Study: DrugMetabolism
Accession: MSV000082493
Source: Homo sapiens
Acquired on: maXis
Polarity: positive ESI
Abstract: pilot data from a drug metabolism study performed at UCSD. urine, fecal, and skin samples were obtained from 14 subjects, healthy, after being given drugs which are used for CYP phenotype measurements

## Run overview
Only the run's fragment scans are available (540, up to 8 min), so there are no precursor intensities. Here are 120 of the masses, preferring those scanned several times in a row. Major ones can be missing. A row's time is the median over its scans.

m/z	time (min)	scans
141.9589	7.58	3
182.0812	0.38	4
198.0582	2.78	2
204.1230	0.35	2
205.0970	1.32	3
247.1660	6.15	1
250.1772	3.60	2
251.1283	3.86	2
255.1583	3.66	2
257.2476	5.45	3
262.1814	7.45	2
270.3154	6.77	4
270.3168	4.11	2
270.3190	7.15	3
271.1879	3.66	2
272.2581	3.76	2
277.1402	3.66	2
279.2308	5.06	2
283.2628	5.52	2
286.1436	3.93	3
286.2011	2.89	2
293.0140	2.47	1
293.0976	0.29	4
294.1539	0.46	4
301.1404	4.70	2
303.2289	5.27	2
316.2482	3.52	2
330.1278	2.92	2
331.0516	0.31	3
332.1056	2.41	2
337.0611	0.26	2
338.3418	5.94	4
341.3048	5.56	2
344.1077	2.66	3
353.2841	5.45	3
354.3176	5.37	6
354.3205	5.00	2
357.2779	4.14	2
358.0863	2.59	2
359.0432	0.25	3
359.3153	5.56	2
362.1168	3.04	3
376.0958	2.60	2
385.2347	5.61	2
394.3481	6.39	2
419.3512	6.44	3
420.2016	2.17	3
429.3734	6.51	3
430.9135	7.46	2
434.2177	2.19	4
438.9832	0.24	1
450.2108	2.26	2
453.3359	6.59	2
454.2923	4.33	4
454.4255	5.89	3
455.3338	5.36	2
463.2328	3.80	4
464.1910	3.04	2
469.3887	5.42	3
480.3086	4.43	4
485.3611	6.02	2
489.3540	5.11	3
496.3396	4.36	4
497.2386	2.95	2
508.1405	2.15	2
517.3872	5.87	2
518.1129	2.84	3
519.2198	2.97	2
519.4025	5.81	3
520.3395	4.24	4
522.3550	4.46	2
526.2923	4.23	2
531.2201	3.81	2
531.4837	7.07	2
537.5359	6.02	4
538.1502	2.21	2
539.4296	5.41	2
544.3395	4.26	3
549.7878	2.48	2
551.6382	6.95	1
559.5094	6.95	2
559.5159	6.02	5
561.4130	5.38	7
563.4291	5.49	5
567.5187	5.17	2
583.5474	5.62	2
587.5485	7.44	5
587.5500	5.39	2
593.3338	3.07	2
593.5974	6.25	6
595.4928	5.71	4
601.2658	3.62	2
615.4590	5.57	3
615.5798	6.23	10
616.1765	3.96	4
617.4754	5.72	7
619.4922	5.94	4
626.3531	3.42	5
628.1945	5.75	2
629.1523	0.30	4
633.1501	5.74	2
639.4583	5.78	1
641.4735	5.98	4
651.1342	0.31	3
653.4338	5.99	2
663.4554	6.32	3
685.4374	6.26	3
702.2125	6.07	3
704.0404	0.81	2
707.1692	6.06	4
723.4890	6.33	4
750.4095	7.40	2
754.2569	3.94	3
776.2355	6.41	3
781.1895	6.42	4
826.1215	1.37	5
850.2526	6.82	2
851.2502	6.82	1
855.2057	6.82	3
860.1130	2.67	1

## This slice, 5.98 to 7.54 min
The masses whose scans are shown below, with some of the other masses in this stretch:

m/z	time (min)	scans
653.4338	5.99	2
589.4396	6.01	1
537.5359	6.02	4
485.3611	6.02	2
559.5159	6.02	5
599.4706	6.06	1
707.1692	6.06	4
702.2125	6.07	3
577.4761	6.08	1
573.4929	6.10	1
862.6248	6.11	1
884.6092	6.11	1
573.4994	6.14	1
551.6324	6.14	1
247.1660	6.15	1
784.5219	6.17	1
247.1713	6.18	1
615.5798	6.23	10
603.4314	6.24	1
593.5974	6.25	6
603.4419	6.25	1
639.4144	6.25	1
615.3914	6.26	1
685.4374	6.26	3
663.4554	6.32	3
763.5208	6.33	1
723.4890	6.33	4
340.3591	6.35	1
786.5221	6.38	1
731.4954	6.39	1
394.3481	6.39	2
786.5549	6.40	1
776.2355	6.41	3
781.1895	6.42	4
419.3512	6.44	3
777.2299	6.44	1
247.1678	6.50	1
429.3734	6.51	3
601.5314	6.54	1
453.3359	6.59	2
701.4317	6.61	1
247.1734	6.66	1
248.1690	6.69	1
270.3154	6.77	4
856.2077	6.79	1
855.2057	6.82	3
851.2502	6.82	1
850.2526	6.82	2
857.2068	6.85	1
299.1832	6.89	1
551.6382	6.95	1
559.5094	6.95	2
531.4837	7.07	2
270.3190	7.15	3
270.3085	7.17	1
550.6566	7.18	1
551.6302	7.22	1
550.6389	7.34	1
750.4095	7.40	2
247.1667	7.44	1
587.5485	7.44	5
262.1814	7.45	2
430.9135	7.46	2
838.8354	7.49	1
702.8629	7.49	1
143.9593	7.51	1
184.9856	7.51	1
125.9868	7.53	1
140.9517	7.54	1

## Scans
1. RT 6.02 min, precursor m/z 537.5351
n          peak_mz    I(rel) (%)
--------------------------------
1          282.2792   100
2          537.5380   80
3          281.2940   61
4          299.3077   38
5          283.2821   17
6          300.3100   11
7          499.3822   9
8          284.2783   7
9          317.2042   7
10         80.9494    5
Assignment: [M+H]+ of C34H68N2O2; a weak lead is N-[2-(hexadecanoylamino)ethyl]hexadecanamide, CCCCCCCCCCCCCCCC(=O)NCCNC(=O)CCCCCCCCCCCCCCC or something close to it. Likely class: Fatty Acyls. This scan alone may not settle the call.
Peak assignments:
- 281.2940: C18H37N2+
- 282.2792: C18H36NO+
- 537.5380: C34H69N2O2+ (precursor)

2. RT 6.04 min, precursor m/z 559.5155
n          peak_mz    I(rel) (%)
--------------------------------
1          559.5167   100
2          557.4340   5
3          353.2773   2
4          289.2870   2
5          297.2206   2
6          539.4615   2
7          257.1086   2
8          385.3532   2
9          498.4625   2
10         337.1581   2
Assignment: Comes out with scan 1, and together they fit one molecule, C34H68N2O2, as [M+H]+ there and [M+Na]+ here. That would make the ion C34H68N2NaO2+.

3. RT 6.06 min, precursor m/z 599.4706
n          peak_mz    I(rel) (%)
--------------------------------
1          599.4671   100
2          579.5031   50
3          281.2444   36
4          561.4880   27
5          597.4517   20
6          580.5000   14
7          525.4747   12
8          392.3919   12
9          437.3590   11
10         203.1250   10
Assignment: Best ion formula, uncertain: C36H64NaO5+. Another ion of the same compound would help confirm this.

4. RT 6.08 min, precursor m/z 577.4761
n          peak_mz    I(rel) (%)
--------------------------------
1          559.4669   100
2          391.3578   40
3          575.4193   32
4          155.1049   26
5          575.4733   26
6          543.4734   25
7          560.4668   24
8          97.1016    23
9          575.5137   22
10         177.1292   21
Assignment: Best ion formula, uncertain: C36H65O5+. This scan alone may not settle the call.
Peak assignments:
- 97.1016: C7H13+
- 155.1049: C9H15O2+
- 391.3578: C26H47O2+ (loss of C10H18O3)
- 559.4669: C36H63O4+ (loss of H2O)

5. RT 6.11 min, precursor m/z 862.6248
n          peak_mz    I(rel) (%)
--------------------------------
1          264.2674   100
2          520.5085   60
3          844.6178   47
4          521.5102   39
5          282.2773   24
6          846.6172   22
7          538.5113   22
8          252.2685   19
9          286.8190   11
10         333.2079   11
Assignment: Ion C46H88NO13+, likely [M+H]+ of C46H87NO13; structure open. Likely class: Sphingolipids.
Peak assignments:
- 252.2685: C17H34N+
- 264.2674: C18H34N+
- 282.2773: C18H36NO+
- 520.5085: C34H66NO2+
- 538.5113: C34H68NO3+
- 844.6178: C46H86NO12+ (loss of H2O)
Possible structures for C46H87NO13 [M+H]+ (probability):
- CCCCCCCCCCCCCC=CC(O)C(COC1OC(COC2OC(CO)C(O)C(O)C2O)C(O)C(O)C1O)NC(=O)CCCCCCCCCCCCCCC: 0.21
- CCCCCCCCCCCCCC=CC(O)C(COC1OC(CO)C(O)C(OC2OC(CO)C(O)C(O)C2O)C1O)NC(=O)CCCCCCCCCCCCCCC (in silico): 0.07
- other: 0.72

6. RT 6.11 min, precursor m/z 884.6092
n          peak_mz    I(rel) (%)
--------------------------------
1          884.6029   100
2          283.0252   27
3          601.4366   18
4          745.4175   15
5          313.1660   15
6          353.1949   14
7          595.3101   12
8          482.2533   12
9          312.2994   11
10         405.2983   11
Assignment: Elutes with scan 5, and the two masses fit one molecule, C46H87NO13, as [M+H]+ there and [M+Na]+ here. The ion is then C46H87NNaO13+.
Peak assignments:
- 601.4366: C35H62NaO6+
- 884.6029: C46H87NNaO13+ (precursor)

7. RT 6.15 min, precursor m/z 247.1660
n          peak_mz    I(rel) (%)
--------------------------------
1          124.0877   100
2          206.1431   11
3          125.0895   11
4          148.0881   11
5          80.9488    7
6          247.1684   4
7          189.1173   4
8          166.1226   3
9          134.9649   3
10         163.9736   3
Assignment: Best ion formula, uncertain: C12H19N6+. This scan alone may not settle the call.
Peak assignments:
- 124.0877: C6H10N3+ (loss of C6H9N3)
- 247.1684: C12H19N6+ (precursor)

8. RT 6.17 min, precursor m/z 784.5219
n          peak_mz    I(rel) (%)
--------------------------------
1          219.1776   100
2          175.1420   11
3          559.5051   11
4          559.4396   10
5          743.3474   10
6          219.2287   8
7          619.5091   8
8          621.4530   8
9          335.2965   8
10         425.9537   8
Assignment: Best ion formula, uncertain: C48H70N3O6+. This scan alone may not settle the call. Much of the strong signal is not assigned to this ion.

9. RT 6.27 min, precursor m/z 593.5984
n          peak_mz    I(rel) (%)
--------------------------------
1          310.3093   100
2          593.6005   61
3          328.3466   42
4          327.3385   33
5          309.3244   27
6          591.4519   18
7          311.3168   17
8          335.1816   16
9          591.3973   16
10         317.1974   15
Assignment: [M+H]+ of C38H76N2O2; a weak lead is CCCCCCCCCCCCCCCCCC(=O)NCCNC(=O)CCCCCCCCCCCCCCCCC or something close to it.
Peak assignments:
- 309.3244: C20H41N2+
- 310.3093: C20H40NO+
- 327.3385: C20H43N2O+
- 593.6005: C38H77N2O2+ (precursor)

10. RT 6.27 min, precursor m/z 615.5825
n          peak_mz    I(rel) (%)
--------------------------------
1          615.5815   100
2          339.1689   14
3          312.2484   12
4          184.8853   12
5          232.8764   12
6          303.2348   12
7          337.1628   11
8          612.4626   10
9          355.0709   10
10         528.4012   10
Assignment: Elutes with scan 9, and together they fit one molecule, C38H76N2O2, as [M+H]+ there and [M+Na]+ here. That would make the ion C38H76N2NaO2+.

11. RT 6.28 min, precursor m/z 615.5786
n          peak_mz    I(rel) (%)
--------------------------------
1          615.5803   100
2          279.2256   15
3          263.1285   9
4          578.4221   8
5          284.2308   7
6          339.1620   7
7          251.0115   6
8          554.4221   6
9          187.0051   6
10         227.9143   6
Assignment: Elutes with scan 9, and together they fit one molecule, C38H76N2O2, as [M+H]+ there and [M+Na]+ here. That would make the ion C38H76N2NaO2+.

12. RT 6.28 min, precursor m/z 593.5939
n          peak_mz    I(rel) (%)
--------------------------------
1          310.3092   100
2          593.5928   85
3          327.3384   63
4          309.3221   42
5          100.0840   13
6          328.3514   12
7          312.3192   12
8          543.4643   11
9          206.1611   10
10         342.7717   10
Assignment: Best ion formula, uncertain: C38H77N2O2+.
Peak assignments:
- 309.3221: C20H41N2+
- 310.3092: C20H40NO+
- 327.3384: C20H43N2O+
- 593.5928: C38H77N2O2+ (precursor)
Possible structures for C38H76N2O2 [M+H]+ (probability):
- CCCCCCCCCCCCCCCCCC(=O)NCCNC(=O)CCCCCCCCCCCCCCCCC: 0.40
- other: 0.60

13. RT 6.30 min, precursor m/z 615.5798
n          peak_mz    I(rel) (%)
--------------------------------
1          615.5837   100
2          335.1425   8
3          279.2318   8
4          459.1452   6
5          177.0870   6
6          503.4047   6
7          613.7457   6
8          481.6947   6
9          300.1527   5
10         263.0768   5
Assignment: Appears at about the same time as scan 9, and together they fit one molecule, C38H76N2O2, as [M+H]+ there and [M+Na]+ here. That would make the ion C38H76N2NaO2+.

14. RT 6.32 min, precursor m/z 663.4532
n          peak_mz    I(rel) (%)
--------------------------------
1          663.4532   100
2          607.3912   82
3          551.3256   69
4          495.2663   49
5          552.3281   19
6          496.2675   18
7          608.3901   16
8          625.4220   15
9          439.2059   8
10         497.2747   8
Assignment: Tentative: Tris(2,4-di-tert-butylphenyl)phosphate (C42H63O4P, [M+H]+), CC(C)(C)c1ccc(OP(=O)(Oc2ccc(C(C)(C)C)cc2C(C)(C)C)Oc2ccc(C(C)(C)C)cc2C(C)(C)C)c(C(C)(C)C)c1, or a close isomer. Class: Organic acids and derivatives > Organic phosphoric acids and derivatives.
Peak assignments:
- 439.2059: C26H32O4P+
- 495.2663: C30H40O4P+ (loss of C12H24)
- 497.2747: C30H42O4P+ (loss of C12H22)
- 551.3256: C34H48O4P+ (loss of C8H16)
- 607.3912: C38H56O4P+ (loss of C4H8)
- 663.4532: C42H64O4P+ (precursor)

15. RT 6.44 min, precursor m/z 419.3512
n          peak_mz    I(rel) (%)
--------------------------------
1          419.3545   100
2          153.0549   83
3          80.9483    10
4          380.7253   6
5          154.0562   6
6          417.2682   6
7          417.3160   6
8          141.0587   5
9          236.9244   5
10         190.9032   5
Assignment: Ion C27H47O3+, likely [M+H]+ of C27H46O3; structure open. This scan alone may not settle the call.
Peak assignments:
- 153.0549: C8H9O3+
- 419.3545: C27H47O3+ (precursor)
Possible structures for C27H46O3 [M+H]+ (probability):
- CCCCCCCCCCCCCCCCCCCCC1=CC(=O)C=C(OC)C1=O (in silico): 0.07
- COc1c(O)cc(O)cc1CCC(C)CCCC(C)CCCC(C)CCC=C(C)C: 0.03
- other: 0.90

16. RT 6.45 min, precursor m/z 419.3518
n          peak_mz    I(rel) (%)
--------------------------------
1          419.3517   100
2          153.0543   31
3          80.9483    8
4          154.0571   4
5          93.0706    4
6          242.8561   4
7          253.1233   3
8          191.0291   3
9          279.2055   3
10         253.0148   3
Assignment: Best ion formula, uncertain: C27H47O3+.
Peak assignments:
- 93.0706: C7H9+
- 153.0543: C8H9O3+
- 419.3517: C27H47O3+ (precursor)

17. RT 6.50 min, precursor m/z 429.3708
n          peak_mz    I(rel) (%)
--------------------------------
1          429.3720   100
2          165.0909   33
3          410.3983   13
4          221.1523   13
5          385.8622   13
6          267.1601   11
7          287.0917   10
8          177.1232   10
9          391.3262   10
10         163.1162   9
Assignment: The ion is C29H49O2+. This scan alone may not settle the call.

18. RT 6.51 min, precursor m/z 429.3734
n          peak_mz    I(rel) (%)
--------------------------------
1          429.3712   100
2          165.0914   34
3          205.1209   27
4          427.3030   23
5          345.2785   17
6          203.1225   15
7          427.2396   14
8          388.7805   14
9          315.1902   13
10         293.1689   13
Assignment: Best ion formula, uncertain: C29H49O2+.

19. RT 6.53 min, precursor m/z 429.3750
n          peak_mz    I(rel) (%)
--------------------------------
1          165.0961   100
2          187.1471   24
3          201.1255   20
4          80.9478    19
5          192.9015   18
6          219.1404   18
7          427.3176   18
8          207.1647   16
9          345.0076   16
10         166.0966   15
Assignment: The ion is C29H49O2+. This scan alone may not settle the call.

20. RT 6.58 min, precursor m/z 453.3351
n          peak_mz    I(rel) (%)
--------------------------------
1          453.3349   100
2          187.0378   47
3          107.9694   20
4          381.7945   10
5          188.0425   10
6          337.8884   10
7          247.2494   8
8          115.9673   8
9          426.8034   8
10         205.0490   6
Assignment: Best ion formula, uncertain: C30H45O3+.

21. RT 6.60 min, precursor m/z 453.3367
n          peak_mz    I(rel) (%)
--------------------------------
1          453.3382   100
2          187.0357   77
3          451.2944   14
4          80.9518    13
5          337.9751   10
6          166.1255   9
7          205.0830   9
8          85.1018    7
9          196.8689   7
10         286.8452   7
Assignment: Best ion formula, uncertain: C30H45O3+. This scan alone may not settle the call. Much of the strong signal is not assigned to this ion.

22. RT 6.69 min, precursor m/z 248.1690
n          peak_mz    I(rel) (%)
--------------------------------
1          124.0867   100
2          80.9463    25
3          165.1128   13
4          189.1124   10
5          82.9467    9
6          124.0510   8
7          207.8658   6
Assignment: Best ion formula, uncertain: C12H19N6+. What was isolated is the M+1 isotope of that ion.

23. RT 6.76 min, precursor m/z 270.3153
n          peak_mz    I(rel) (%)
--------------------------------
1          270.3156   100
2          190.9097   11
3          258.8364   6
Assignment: Best ion formula, uncertain: C18H40N+. This scan alone may not settle the call.

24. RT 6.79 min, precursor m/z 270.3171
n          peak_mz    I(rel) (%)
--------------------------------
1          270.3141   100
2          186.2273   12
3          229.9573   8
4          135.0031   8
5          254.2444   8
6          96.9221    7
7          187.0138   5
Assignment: Best ion formula, uncertain: C18H40N+. This scan alone may not settle the call.

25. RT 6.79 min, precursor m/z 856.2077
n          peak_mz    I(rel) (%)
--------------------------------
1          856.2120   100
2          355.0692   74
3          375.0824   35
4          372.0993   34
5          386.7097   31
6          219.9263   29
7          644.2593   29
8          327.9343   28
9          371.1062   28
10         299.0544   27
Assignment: Best ion formula, uncertain: C42H40NaO18+. What was isolated is the M+1 isotope of that ion.

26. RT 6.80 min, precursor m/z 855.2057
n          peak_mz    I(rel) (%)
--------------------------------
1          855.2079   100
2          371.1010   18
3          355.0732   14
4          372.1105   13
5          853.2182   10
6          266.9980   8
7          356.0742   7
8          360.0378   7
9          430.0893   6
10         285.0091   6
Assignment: Best ion formula, uncertain: C42H40NaO18+. This scan alone may not settle the call.
Peak assignments:
- 266.9980: C7H7O11+
- 285.0091: C7H9O12+
- 371.1010: C25H16NaO2+
- 855.2079: C42H40NaO18+ (precursor)

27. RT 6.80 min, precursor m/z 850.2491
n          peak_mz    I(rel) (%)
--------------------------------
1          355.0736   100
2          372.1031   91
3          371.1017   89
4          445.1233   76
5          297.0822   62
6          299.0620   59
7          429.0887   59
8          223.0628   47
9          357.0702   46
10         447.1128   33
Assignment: Likely siloxane background ion. This scan alone may not settle the call.

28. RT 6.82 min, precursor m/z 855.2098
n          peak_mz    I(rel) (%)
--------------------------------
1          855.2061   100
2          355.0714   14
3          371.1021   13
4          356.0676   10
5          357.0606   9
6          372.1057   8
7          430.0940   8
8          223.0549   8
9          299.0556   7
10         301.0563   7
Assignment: Likely siloxane background ion. This scan alone may not settle the call.

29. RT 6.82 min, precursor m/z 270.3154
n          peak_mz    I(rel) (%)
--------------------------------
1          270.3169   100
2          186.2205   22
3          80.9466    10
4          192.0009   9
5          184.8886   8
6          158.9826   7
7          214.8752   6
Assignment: Best ion formula, uncertain: C18H40N+.

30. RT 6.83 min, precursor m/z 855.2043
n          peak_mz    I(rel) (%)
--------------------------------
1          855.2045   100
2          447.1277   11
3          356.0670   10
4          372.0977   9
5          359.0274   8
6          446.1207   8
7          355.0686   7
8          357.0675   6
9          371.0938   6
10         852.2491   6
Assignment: Best ion formula, uncertain: C42H40NaO18+. This scan alone may not settle the call.

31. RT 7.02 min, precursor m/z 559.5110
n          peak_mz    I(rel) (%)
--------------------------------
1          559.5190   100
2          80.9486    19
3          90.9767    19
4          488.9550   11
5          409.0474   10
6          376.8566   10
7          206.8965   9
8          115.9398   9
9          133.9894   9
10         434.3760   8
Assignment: The ion is C34H68N2NaO2+. Another ion of the same compound would help confirm this.

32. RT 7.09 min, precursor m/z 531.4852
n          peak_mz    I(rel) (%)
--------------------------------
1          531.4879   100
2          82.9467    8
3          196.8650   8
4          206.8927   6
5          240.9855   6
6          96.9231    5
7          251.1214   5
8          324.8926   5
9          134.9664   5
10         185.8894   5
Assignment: The ion is C32H64N2NaO2+. Another ion of the same compound would help confirm this.

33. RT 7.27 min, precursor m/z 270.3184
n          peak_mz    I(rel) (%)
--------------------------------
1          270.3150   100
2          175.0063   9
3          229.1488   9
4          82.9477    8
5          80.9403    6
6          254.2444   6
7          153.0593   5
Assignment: Best ion formula, uncertain: C18H40N+. This scan alone may not settle the call.

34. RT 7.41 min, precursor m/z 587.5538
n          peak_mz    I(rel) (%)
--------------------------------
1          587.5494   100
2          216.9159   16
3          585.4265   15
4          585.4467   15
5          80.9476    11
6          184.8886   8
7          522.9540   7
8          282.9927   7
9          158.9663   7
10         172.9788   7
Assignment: The ion is C36H72N2NaO2+. Another ion of the same compound would help confirm this.

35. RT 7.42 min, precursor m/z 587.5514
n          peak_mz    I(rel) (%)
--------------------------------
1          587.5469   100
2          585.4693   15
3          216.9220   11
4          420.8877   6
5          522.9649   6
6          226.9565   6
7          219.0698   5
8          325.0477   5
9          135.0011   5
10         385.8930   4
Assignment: The ion is C36H72N2NaO2+. Another ion of the same compound would help confirm this.

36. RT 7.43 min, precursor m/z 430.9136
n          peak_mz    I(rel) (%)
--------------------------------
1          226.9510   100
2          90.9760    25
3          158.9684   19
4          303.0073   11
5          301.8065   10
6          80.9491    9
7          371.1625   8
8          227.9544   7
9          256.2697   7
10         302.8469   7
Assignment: Likely salt cluster ion.

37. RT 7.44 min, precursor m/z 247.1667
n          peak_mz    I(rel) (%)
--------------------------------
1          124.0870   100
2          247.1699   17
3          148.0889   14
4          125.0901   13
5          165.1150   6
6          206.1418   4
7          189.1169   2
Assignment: Best ion formula, uncertain: C12H19N6+. This scan alone may not settle the call.
Peak assignments:
- 124.0870: C6H10N3+ (loss of C6H9N3)

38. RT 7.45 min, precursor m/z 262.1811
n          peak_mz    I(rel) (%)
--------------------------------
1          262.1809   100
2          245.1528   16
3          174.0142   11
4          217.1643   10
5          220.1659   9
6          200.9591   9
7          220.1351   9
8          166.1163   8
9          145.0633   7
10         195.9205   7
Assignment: Best ion formula, uncertain: C16H24NO2+. This scan alone may not settle the call.

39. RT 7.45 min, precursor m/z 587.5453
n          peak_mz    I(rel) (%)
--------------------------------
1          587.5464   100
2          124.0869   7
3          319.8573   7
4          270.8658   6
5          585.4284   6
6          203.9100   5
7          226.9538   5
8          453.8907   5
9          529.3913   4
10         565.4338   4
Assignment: The ion is C36H72N2NaO2+. Another ion of the same compound would help confirm this.

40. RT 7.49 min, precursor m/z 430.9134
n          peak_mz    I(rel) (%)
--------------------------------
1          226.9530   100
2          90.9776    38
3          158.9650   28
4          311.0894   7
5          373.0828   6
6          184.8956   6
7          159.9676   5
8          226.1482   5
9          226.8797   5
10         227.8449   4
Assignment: Likely salt cluster ion.

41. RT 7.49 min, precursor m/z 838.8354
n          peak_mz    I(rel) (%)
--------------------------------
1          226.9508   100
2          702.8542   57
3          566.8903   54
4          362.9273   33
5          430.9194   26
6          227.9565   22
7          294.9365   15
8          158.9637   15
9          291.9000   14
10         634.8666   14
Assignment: Likely salt cluster ion. This scan alone may not settle the call.

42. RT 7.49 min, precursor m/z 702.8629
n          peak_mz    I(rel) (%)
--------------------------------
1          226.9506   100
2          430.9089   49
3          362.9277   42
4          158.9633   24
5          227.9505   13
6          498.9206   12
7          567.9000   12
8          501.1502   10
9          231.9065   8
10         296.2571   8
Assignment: Likely salt cluster ion. This scan alone may not settle the call.

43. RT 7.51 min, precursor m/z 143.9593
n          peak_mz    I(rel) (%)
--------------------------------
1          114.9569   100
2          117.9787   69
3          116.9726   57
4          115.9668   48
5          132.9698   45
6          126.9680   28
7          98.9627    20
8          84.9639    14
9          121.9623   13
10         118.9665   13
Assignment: Likely inorganic or metal-containing ion.

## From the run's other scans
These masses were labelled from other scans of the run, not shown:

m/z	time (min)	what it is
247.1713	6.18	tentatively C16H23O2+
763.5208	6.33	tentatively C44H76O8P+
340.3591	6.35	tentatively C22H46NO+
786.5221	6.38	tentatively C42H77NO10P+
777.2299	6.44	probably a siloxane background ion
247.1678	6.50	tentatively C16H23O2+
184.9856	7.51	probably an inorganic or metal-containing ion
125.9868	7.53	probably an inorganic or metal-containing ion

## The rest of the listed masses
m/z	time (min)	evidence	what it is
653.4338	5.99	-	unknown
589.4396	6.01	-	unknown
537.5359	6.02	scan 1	tentatively N-[2-(hexadecanoylamino)ethyl]hexadecanamide or an isomer, C34H68N2O2 [M+H]+, usually a lab contaminant
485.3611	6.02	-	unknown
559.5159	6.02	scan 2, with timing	probably [M+Na]+ of the molecule that gives 537.5359 (tentatively N-[2-(hexadecanoylamino)ethyl]hexadecanamide or an isomer), usually a lab contaminant
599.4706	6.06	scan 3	tentatively C36H64NaO5+
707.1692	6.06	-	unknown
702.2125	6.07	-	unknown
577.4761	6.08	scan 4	tentatively C36H65O5+
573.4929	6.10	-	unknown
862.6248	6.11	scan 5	probably C46H87NO13 [M+H]+
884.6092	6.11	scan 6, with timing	probably [M+Na]+ of the molecule that gives 862.6248 (C46H87NO13)
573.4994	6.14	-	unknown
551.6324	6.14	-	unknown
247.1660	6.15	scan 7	tentatively C12H19N6+
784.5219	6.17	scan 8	tentatively C48H70N3O6+ (the spectrum may be mixed)
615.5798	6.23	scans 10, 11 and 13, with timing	probably [M+Na]+ of the molecule that gives 593.5974 (C38H76N2O2), usually a lab contaminant
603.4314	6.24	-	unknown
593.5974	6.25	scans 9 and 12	tentatively CCCCCCCCCCCCCCCCCC(=O)NCCNC(=O)CCCCCCCCCCCCCCCCC or an isomer, C38H76N2O2 [M+H]+, usually a lab contaminant
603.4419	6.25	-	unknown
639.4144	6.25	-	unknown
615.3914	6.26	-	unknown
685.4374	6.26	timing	probably [M+Na]+ of the molecule that gives 663.4554 (tentatively Tris(2,4-di-tert-butylphenyl)phosphate or an isomer), usually a lab contaminant
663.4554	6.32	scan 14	tentatively Tris(2,4-di-tert-butylphenyl)phosphate or an isomer, C42H63O4P [M+H]+, usually a lab contaminant
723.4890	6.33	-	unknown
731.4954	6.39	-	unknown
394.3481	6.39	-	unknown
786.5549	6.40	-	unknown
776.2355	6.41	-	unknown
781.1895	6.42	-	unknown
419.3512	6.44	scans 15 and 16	probably C27H46O3 [M+H]+
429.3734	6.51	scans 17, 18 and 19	probably C29H49O2+
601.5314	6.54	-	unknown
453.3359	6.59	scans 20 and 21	tentatively C30H45O3+
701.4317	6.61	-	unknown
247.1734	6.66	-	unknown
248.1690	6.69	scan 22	perhaps an isotope peak of C12H19N6+
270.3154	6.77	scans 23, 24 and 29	tentatively C18H40N+
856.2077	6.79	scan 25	perhaps an isotope peak of C42H40NaO18+
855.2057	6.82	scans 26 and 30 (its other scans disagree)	tentatively C42H40NaO18+
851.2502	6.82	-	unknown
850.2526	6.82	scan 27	probably a siloxane background ion
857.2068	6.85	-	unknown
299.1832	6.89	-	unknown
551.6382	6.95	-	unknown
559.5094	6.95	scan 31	probably C34H68N2NaO2+
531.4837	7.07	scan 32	probably C32H64N2NaO2+
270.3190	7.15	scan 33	tentatively C18H40N+
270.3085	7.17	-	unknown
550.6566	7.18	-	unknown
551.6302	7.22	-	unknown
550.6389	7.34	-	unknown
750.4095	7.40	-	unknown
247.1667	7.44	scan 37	tentatively C12H19N6+
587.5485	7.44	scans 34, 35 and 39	probably C36H72N2NaO2+
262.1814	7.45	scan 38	tentatively C16H24NO2+
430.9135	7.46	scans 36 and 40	probably a salt cluster ion
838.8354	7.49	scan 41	probably a salt cluster ion
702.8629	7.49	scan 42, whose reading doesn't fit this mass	unknown
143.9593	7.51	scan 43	probably an inorganic or metal-containing ion
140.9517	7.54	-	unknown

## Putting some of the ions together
- At 6.02 min, 2 masses probably come from one molecule, tentatively N-[2-(hexadecanoylamino)ethyl]hexadecanamide or an isomer (C34H68N2O2), usually a lab contaminant: 537.5359 [M+H]+ and 559.5159 [M+Na]+.
- At 6.11 min, 2 masses probably come from one molecule, C46H87NO13: 862.6248 [M+H]+ and 884.6092 [M+Na]+.
- At 6.25 min, 2 masses probably come from one molecule, tentatively CCCCCCCCCCCCCCCCCC(=O)NCCNC(=O)CCCCCCCCCCCCCCCCC or an isomer (C38H76N2O2), usually a lab contaminant: 593.5974 [M+H]+ and 615.5798 [M+Na]+.
- At 6.32 min, 2 masses probably come from one molecule, tentatively Tris(2,4-di-tert-butylphenyl)phosphate or an isomer (C42H63O4P), usually a lab contaminant: 663.4554 [M+H]+ and 685.4374 [M+Na]+.